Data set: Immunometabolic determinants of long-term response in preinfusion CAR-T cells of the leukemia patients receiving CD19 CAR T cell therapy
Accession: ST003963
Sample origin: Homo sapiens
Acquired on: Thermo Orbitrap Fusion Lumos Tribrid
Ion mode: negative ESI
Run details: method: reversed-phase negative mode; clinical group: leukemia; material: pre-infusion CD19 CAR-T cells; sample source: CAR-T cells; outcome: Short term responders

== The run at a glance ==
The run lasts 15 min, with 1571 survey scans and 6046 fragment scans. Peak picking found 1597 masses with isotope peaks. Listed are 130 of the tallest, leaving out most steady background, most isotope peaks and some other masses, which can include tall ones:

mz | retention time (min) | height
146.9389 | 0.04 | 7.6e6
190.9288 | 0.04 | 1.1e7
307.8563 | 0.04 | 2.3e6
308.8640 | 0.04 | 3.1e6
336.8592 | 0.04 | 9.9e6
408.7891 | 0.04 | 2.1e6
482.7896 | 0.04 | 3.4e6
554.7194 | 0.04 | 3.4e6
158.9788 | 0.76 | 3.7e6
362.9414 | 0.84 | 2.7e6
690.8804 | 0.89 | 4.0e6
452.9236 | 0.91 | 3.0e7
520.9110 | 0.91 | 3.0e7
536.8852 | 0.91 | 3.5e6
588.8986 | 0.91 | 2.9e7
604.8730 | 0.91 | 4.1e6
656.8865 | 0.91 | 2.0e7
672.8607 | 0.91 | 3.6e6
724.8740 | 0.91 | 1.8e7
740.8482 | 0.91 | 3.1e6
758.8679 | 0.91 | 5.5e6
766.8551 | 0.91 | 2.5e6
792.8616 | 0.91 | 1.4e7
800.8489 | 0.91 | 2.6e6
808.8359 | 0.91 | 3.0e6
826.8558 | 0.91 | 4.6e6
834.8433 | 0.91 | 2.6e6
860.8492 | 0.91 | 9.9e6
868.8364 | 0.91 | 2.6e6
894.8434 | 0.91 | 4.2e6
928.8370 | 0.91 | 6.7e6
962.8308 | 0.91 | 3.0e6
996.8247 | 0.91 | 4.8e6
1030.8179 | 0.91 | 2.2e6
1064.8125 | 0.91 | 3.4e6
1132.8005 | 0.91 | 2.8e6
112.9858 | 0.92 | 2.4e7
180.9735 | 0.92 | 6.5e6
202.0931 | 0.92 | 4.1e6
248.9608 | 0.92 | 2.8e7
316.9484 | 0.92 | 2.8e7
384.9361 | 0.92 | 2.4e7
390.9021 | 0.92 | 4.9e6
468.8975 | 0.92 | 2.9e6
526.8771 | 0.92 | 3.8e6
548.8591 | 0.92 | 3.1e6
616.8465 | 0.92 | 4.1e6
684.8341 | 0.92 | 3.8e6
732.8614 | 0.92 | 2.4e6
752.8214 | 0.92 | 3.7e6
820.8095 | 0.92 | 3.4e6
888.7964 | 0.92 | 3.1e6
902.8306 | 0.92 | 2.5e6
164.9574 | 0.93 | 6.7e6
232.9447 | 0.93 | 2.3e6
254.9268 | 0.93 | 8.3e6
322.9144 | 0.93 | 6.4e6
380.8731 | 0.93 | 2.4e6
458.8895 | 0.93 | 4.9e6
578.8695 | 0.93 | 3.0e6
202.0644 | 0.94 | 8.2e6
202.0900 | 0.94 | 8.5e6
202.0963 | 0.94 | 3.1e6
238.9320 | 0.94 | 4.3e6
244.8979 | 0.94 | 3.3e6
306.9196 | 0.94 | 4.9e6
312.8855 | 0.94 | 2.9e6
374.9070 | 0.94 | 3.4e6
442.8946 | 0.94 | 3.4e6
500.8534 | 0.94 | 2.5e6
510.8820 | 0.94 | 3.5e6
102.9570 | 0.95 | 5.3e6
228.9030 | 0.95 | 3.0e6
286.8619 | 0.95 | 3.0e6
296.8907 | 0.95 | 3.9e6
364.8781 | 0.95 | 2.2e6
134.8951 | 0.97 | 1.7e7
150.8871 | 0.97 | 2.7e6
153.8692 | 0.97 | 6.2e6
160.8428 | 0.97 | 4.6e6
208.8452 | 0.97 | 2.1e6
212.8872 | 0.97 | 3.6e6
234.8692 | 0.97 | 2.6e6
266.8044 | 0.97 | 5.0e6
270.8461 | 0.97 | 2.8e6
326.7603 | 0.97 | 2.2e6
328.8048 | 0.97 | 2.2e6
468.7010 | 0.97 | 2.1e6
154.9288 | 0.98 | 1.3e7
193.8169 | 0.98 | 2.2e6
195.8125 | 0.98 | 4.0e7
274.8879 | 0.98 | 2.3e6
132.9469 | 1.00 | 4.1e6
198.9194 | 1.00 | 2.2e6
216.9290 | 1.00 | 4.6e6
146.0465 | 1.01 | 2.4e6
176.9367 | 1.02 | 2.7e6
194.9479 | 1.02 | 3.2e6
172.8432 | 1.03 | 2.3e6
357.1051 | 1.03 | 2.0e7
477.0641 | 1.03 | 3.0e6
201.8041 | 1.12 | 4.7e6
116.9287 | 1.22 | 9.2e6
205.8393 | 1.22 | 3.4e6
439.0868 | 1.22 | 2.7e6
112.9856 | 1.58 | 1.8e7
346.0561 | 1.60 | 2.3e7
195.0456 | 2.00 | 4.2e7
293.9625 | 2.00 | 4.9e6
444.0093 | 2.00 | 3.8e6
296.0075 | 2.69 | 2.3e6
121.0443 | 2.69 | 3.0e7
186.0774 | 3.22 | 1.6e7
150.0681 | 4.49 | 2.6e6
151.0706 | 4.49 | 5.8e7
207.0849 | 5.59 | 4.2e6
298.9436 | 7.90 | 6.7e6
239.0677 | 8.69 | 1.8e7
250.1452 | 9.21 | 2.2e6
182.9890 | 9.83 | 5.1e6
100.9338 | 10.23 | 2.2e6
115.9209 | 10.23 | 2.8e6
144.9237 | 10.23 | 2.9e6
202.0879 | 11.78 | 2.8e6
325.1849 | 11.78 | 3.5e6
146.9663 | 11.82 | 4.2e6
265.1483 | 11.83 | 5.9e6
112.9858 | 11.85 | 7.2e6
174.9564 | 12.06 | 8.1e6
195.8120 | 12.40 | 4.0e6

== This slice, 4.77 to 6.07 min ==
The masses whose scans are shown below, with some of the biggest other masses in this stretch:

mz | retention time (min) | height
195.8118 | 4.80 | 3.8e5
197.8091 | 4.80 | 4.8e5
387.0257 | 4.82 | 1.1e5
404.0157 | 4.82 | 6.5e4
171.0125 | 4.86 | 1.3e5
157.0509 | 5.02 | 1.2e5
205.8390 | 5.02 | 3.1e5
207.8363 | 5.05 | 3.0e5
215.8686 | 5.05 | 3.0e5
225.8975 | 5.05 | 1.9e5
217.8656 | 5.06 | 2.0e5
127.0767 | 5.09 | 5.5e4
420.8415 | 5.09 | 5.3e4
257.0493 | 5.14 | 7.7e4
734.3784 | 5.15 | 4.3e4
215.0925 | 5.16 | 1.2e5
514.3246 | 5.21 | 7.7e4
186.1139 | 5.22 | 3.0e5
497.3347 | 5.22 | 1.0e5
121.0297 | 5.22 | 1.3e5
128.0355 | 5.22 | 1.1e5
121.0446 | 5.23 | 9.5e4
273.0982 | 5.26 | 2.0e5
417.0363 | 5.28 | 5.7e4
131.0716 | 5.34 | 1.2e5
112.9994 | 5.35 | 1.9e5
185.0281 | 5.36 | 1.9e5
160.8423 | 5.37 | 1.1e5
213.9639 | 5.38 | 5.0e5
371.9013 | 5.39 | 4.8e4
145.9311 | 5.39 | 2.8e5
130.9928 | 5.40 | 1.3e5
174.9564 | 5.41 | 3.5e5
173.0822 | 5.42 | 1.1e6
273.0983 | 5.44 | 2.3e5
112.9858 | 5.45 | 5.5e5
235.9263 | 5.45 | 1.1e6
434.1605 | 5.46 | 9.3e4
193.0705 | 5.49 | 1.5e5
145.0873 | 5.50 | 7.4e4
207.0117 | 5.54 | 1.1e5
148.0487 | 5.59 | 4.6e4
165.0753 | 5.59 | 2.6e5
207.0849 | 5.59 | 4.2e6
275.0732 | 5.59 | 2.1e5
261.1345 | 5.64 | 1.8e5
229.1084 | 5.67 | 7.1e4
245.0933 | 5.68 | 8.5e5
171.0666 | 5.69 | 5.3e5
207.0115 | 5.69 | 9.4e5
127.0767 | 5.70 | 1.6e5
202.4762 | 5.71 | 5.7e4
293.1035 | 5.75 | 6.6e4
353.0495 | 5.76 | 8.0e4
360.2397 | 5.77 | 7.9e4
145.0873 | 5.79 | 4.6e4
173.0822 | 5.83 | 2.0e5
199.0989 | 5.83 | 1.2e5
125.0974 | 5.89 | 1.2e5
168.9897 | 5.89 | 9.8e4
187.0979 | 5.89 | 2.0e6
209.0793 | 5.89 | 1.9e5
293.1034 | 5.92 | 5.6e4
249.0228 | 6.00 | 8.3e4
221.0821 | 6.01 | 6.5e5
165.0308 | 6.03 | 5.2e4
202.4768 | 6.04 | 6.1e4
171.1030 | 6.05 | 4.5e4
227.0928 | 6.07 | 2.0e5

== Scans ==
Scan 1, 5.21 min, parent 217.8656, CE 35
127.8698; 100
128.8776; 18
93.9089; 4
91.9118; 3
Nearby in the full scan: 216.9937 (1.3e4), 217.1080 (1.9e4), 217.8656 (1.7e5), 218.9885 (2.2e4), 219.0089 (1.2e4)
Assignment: Likely inorganic or metal-containing ion.

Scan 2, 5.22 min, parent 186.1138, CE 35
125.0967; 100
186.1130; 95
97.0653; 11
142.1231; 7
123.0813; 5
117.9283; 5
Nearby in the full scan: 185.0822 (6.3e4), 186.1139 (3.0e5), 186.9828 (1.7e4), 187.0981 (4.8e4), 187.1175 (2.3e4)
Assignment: Tentatively 9-amino-9-oxononanoic acid, NC(=O)CCCCCCCC(=O)O (C9H17NO3, [M-H]-).
Peak assignments: 97.0653 C6H9O- (C3H7NO2 lost); 123.0813 C8H11O- (CH5NO2 lost); 125.0967 C8H13O- (CH3NO2 lost); 142.1231 C8H16NO- (CO2 lost); 186.1130 C9H16NO3- (precursor)
Ranked candidates for C9H17NO3 [M-H]-: 9-amino-9-oxononanoic acid, NC(=O)CCCCCCCC(=O)O: 0.61; 8-amino-2-methyl-8-oxooctanoic acid, CC(CCCCCC(N)=O)C(=O)O: 0.04; none of these: 0.35

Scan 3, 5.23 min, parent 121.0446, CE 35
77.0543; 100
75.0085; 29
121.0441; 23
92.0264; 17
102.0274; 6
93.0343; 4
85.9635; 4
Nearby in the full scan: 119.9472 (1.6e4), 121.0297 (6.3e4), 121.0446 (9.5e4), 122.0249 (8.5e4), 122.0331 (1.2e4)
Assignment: Neutral losses: CO2 to 77.0543. No confident formula. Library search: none.

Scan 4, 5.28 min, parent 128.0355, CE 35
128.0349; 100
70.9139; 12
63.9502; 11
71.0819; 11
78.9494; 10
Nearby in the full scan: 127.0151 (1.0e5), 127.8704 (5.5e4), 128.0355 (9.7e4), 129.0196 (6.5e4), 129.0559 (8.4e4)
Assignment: Tentative composition C5H6NO3-.

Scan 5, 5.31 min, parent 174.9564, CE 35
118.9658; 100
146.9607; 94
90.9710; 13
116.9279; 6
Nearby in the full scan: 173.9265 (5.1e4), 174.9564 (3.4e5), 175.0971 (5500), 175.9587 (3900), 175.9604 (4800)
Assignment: Likely calcium adduct ion: CaC3H3O6-.

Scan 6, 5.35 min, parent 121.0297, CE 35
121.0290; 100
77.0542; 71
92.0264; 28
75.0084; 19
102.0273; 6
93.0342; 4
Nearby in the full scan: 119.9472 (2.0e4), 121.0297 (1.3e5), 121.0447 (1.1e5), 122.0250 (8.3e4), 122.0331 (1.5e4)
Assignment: The ion is C7H5O2-. The spectrum may be mixed.

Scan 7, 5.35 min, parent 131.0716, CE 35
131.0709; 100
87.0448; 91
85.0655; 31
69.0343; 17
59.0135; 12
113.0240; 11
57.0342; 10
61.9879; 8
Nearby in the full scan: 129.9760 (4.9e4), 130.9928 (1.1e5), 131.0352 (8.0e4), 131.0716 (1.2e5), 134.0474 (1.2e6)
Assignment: The ion is C6H11O3-.
Peak assignments: 57.0342 C3H5O- (C3H6O2 lost); 59.0135 C2H3O2- (C4H8O lost); 69.0343 C4H5O- (C2H6O2 lost); 85.0655 C5H9O- (CH2O2 lost); 87.0448 C4H7O2- (C2H4O lost); 131.0709 C6H11O3- (precursor)

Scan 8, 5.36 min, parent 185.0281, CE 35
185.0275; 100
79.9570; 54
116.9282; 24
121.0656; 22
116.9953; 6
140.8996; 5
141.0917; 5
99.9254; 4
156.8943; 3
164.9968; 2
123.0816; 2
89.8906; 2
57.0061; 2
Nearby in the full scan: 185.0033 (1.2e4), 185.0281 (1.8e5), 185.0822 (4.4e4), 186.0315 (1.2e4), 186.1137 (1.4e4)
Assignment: C8H9O3S-; most likely C8H10O3S as [M-H]-. No structure assigned. Class: Benzene and substituted derivatives.
Peak assignments: 121.0656 C8H9O- (O2S lost); 185.0275 C8H9O3S- (precursor)
Ranked candidates for C8H10O3S [M-H]-: 2,3-dimethylbenzenesulfonic acid, Cc1cccc(S(=O)(=O)O)c1C: 0.12; 2,4-Dimethylbenzenesulfonic acid, Cc1ccc(S(=O)(=O)O)c(C)c1: 0.05; 2,6-dimethylbenzenesulfonic acid, Cc1cccc(C)c1S(=O)(=O)O: 0.05; 4-ethylphenylsulfonic acid, CCc1ccc(S(=O)(=O)O)cc1: 0.03; none of these: 0.75

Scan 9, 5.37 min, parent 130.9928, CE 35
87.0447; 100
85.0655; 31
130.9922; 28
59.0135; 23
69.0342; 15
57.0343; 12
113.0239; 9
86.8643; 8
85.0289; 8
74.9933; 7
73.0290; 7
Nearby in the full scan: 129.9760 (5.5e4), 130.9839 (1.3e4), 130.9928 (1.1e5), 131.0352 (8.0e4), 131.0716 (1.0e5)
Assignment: No confident formula. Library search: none. The spectrum may be mixed.

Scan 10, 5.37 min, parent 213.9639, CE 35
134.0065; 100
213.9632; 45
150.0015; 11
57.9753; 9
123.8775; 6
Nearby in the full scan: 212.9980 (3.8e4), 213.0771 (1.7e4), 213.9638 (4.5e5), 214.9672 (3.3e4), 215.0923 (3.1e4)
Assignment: C7H4NO3S2-; most likely C7H5NO3S2 as [M-H]-. No structure assigned.
Peak assignments: 57.9753 CNS-; 134.0065 C7H4NS- (SO3 lost); 150.0015 C7H4NOS- (O2S lost); 213.9632 C7H4NO3S2- (precursor)
Ranked candidates for C7H5NO3S2 [M-H]-: 2-Benzothiazolesulfonic acid, O=S(=O)(O)c1nc2ccccc2s1: 0.25; none of these: 0.75

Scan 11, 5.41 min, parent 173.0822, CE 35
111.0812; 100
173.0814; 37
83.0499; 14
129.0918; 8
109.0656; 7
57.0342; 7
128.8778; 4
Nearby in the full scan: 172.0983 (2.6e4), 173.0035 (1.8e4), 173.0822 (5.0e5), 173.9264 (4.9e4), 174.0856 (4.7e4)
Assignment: Neutral formula C8H14O4 ([M-H]-); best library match Suberic acid, SMILES O=C(O)CCCCCCC(=O)O. Shorthand FA 8:1;O2. No standard was run, so an isomer is possible.
Peak assignments: 57.0342 C3H5O-; 83.0499 C5H7O- (C3H6O3 lost); 109.0656 C7H9O- (CH2O2 + H2O lost); 111.0812 C7H11O- (CH2O3 lost); 129.0918 C7H13O2- (CO2 lost); 173.0814 C8H13O4- (precursor)

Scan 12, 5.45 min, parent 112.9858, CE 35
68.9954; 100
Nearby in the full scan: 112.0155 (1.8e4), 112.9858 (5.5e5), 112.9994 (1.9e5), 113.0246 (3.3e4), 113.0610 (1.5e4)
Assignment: [M-H]- of C2HF3O2, probably Trifluoroacetic acid, O=C(O)C(F)(F)F. A better scan would help confirm this.
Peak assignments: 68.9954 CF3- (CO2 lost)
Ranked candidates for C2HF3O2 [M-H]-: Trifluoroacetic acid, O=C(O)C(F)(F)F: 0.77; none of these: 0.23

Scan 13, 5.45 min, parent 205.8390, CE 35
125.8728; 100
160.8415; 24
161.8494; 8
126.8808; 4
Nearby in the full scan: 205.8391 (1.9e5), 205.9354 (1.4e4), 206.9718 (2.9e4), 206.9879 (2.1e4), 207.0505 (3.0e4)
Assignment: Likely inorganic or metal-containing ion.

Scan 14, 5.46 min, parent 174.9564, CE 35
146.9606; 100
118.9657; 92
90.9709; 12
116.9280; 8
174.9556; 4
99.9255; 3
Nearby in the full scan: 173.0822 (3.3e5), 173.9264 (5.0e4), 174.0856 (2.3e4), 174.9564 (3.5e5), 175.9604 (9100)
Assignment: Likely calcium adduct ion: CaC3H3O6-.

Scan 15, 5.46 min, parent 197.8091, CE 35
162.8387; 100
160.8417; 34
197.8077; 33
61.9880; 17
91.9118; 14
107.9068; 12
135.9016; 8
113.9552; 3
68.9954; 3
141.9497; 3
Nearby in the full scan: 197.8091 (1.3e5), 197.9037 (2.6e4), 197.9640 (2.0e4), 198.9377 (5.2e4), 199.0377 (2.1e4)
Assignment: Likely inorganic or metal-containing ion.

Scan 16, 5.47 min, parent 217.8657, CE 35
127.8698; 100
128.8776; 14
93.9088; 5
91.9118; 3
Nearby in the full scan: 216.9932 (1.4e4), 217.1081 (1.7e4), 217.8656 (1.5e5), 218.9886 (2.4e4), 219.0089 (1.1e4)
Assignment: Likely inorganic or metal-containing ion.

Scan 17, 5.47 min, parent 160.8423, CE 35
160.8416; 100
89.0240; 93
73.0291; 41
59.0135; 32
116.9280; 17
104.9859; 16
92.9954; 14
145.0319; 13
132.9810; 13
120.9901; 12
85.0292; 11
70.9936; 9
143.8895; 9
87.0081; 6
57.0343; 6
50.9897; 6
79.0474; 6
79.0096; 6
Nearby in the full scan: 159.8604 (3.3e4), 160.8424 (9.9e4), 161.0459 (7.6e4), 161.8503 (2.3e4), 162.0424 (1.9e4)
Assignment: No confident formula. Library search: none. The spectrum may be mixed.

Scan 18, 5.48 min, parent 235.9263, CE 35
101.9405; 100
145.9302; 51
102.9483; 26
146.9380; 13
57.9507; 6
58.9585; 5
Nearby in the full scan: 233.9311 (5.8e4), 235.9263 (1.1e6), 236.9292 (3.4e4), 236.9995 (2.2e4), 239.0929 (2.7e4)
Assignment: Likely inorganic or metal-containing ion.

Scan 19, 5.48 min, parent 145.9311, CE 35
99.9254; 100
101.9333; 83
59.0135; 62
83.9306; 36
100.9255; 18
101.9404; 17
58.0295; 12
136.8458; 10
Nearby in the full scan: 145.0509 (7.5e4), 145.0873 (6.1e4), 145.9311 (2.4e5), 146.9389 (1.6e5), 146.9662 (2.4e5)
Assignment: Likely inorganic or metal-containing ion.

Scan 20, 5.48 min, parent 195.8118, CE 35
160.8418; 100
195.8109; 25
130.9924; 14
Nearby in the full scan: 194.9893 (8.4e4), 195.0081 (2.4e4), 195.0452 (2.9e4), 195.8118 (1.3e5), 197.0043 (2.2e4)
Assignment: Likely inorganic or metal-containing ion.

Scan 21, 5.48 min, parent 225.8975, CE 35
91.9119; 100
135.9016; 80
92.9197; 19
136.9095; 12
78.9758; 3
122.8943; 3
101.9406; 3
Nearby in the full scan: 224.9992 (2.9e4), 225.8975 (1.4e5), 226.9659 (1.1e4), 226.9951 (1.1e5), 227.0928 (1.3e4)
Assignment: Likely inorganic or metal-containing ion.

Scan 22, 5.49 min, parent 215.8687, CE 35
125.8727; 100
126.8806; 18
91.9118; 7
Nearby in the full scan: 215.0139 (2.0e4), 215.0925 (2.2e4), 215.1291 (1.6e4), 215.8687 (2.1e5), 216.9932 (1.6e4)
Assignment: Likely inorganic or metal-containing ion.

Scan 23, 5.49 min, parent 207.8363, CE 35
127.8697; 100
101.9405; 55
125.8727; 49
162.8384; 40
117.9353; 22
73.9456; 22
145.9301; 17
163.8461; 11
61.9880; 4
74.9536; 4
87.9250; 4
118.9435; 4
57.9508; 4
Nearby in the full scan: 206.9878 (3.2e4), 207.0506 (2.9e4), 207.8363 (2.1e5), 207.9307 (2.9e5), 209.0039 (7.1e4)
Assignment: Likely inorganic or metal-containing ion. The spectrum may be mixed.

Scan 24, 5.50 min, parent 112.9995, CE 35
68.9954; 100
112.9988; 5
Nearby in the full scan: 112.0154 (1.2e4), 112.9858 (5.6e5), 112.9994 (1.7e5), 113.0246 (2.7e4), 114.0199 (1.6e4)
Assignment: Tentative composition C3HN2O3-. A better scan would help confirm this. Much of the strong signal is not assigned to this ion. The spectrum may be mixed.

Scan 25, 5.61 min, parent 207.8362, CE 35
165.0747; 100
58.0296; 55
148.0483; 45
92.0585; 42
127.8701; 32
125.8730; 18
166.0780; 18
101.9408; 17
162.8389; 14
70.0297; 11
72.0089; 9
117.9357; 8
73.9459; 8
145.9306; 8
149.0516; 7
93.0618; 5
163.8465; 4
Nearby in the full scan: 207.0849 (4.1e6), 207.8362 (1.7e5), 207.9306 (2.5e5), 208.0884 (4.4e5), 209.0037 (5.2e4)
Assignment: Likely inorganic or metal-containing ion. A better scan would help confirm this. The spectrum may be mixed.

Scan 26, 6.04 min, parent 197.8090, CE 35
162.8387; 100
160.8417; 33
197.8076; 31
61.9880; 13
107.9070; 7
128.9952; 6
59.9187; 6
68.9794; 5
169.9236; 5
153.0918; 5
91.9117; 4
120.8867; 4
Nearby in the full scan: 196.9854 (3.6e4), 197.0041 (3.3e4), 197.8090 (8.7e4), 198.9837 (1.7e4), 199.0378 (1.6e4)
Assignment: Likely inorganic or metal-containing ion. A better scan would help confirm this.

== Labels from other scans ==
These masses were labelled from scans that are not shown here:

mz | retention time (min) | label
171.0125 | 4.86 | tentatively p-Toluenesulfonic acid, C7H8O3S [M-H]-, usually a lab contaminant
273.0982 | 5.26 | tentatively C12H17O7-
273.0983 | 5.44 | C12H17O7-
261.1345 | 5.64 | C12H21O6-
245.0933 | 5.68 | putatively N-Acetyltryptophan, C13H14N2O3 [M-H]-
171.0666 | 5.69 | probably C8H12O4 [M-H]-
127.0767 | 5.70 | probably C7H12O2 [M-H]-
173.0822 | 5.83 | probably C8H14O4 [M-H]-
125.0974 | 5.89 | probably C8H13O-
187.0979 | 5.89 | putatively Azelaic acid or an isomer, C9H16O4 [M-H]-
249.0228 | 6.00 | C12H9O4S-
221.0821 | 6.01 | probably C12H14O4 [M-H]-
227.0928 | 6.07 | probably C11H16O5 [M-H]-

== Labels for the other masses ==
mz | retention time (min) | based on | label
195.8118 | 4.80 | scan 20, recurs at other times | probably an inorganic or metal-containing ion (perhaps background, or a peak's tail)
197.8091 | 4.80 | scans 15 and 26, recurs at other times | probably an inorganic or metal-containing ion (perhaps background, or a peak's tail)
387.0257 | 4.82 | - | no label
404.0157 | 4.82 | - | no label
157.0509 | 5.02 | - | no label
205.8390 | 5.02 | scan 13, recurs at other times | probably an inorganic or metal-containing ion (perhaps background, or a peak's tail)
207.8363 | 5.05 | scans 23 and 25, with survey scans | probably an isotope peak of 205.8390
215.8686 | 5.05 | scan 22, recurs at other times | probably an inorganic or metal-containing ion (perhaps background, or a peak's tail)
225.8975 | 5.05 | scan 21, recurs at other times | probably an inorganic or metal-containing ion (perhaps background, or a peak's tail)
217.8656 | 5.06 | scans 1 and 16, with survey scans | probably an isotope peak of 215.8686
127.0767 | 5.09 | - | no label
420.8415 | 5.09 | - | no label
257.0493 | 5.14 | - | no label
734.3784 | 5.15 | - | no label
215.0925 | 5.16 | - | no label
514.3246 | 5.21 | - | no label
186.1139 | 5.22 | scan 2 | tentatively 9-amino-9-oxononanoic acid, C9H17NO3 [M-H]-
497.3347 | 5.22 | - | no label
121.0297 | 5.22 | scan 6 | probably C7H5O2- (the spectrum may be mixed)
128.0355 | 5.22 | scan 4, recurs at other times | tentatively C5H6NO3- (perhaps background, or a peak's tail)
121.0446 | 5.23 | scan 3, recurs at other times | no label (perhaps background, or a peak's tail)
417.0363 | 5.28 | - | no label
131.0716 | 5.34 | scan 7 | C6H11O3-
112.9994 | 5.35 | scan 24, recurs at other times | tentatively C3HN2O3- (the spectrum may be mixed) (perhaps background, or a peak's tail)
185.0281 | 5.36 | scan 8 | probably C8H10O3S [M-H]-
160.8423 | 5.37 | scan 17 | no label
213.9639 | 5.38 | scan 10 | probably C7H5NO3S2 [M-H]-
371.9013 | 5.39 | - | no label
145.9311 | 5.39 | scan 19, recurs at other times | probably an inorganic or metal-containing ion (perhaps background, or a peak's tail)
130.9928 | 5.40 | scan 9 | no label
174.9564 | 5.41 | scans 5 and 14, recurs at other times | probably a calcium adduct ion (perhaps background, or a peak's tail)
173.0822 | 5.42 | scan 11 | putatively Suberic acid, C8H14O4 [M-H]-
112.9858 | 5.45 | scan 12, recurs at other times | likely Trifluoroacetic acid, C2HF3O2 [M-H]-, usually a lab contaminant (perhaps background, or a peak's tail)
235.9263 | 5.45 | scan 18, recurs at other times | probably an inorganic or metal-containing ion (perhaps background, or a peak's tail)
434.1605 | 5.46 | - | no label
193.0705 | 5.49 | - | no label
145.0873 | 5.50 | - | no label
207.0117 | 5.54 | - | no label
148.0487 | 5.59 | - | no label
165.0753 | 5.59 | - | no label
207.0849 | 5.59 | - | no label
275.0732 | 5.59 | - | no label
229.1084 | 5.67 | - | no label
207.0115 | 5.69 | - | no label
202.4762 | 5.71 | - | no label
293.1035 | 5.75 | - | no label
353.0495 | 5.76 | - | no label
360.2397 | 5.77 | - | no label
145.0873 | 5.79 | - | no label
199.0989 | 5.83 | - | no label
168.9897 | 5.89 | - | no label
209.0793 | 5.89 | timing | probably [M+Na-2H]- of the molecule that gives 187.0979 (putatively Azelaic acid or an isomer)
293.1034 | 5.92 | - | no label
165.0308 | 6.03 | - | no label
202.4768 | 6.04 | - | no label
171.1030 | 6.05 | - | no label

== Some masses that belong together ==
- At 5.89 min, 2 masses probably come from one molecule, putatively Azelaic acid or an isomer (C9H16O4): 187.0979 [M-H]- and 209.0793 [M+Na-2H]-.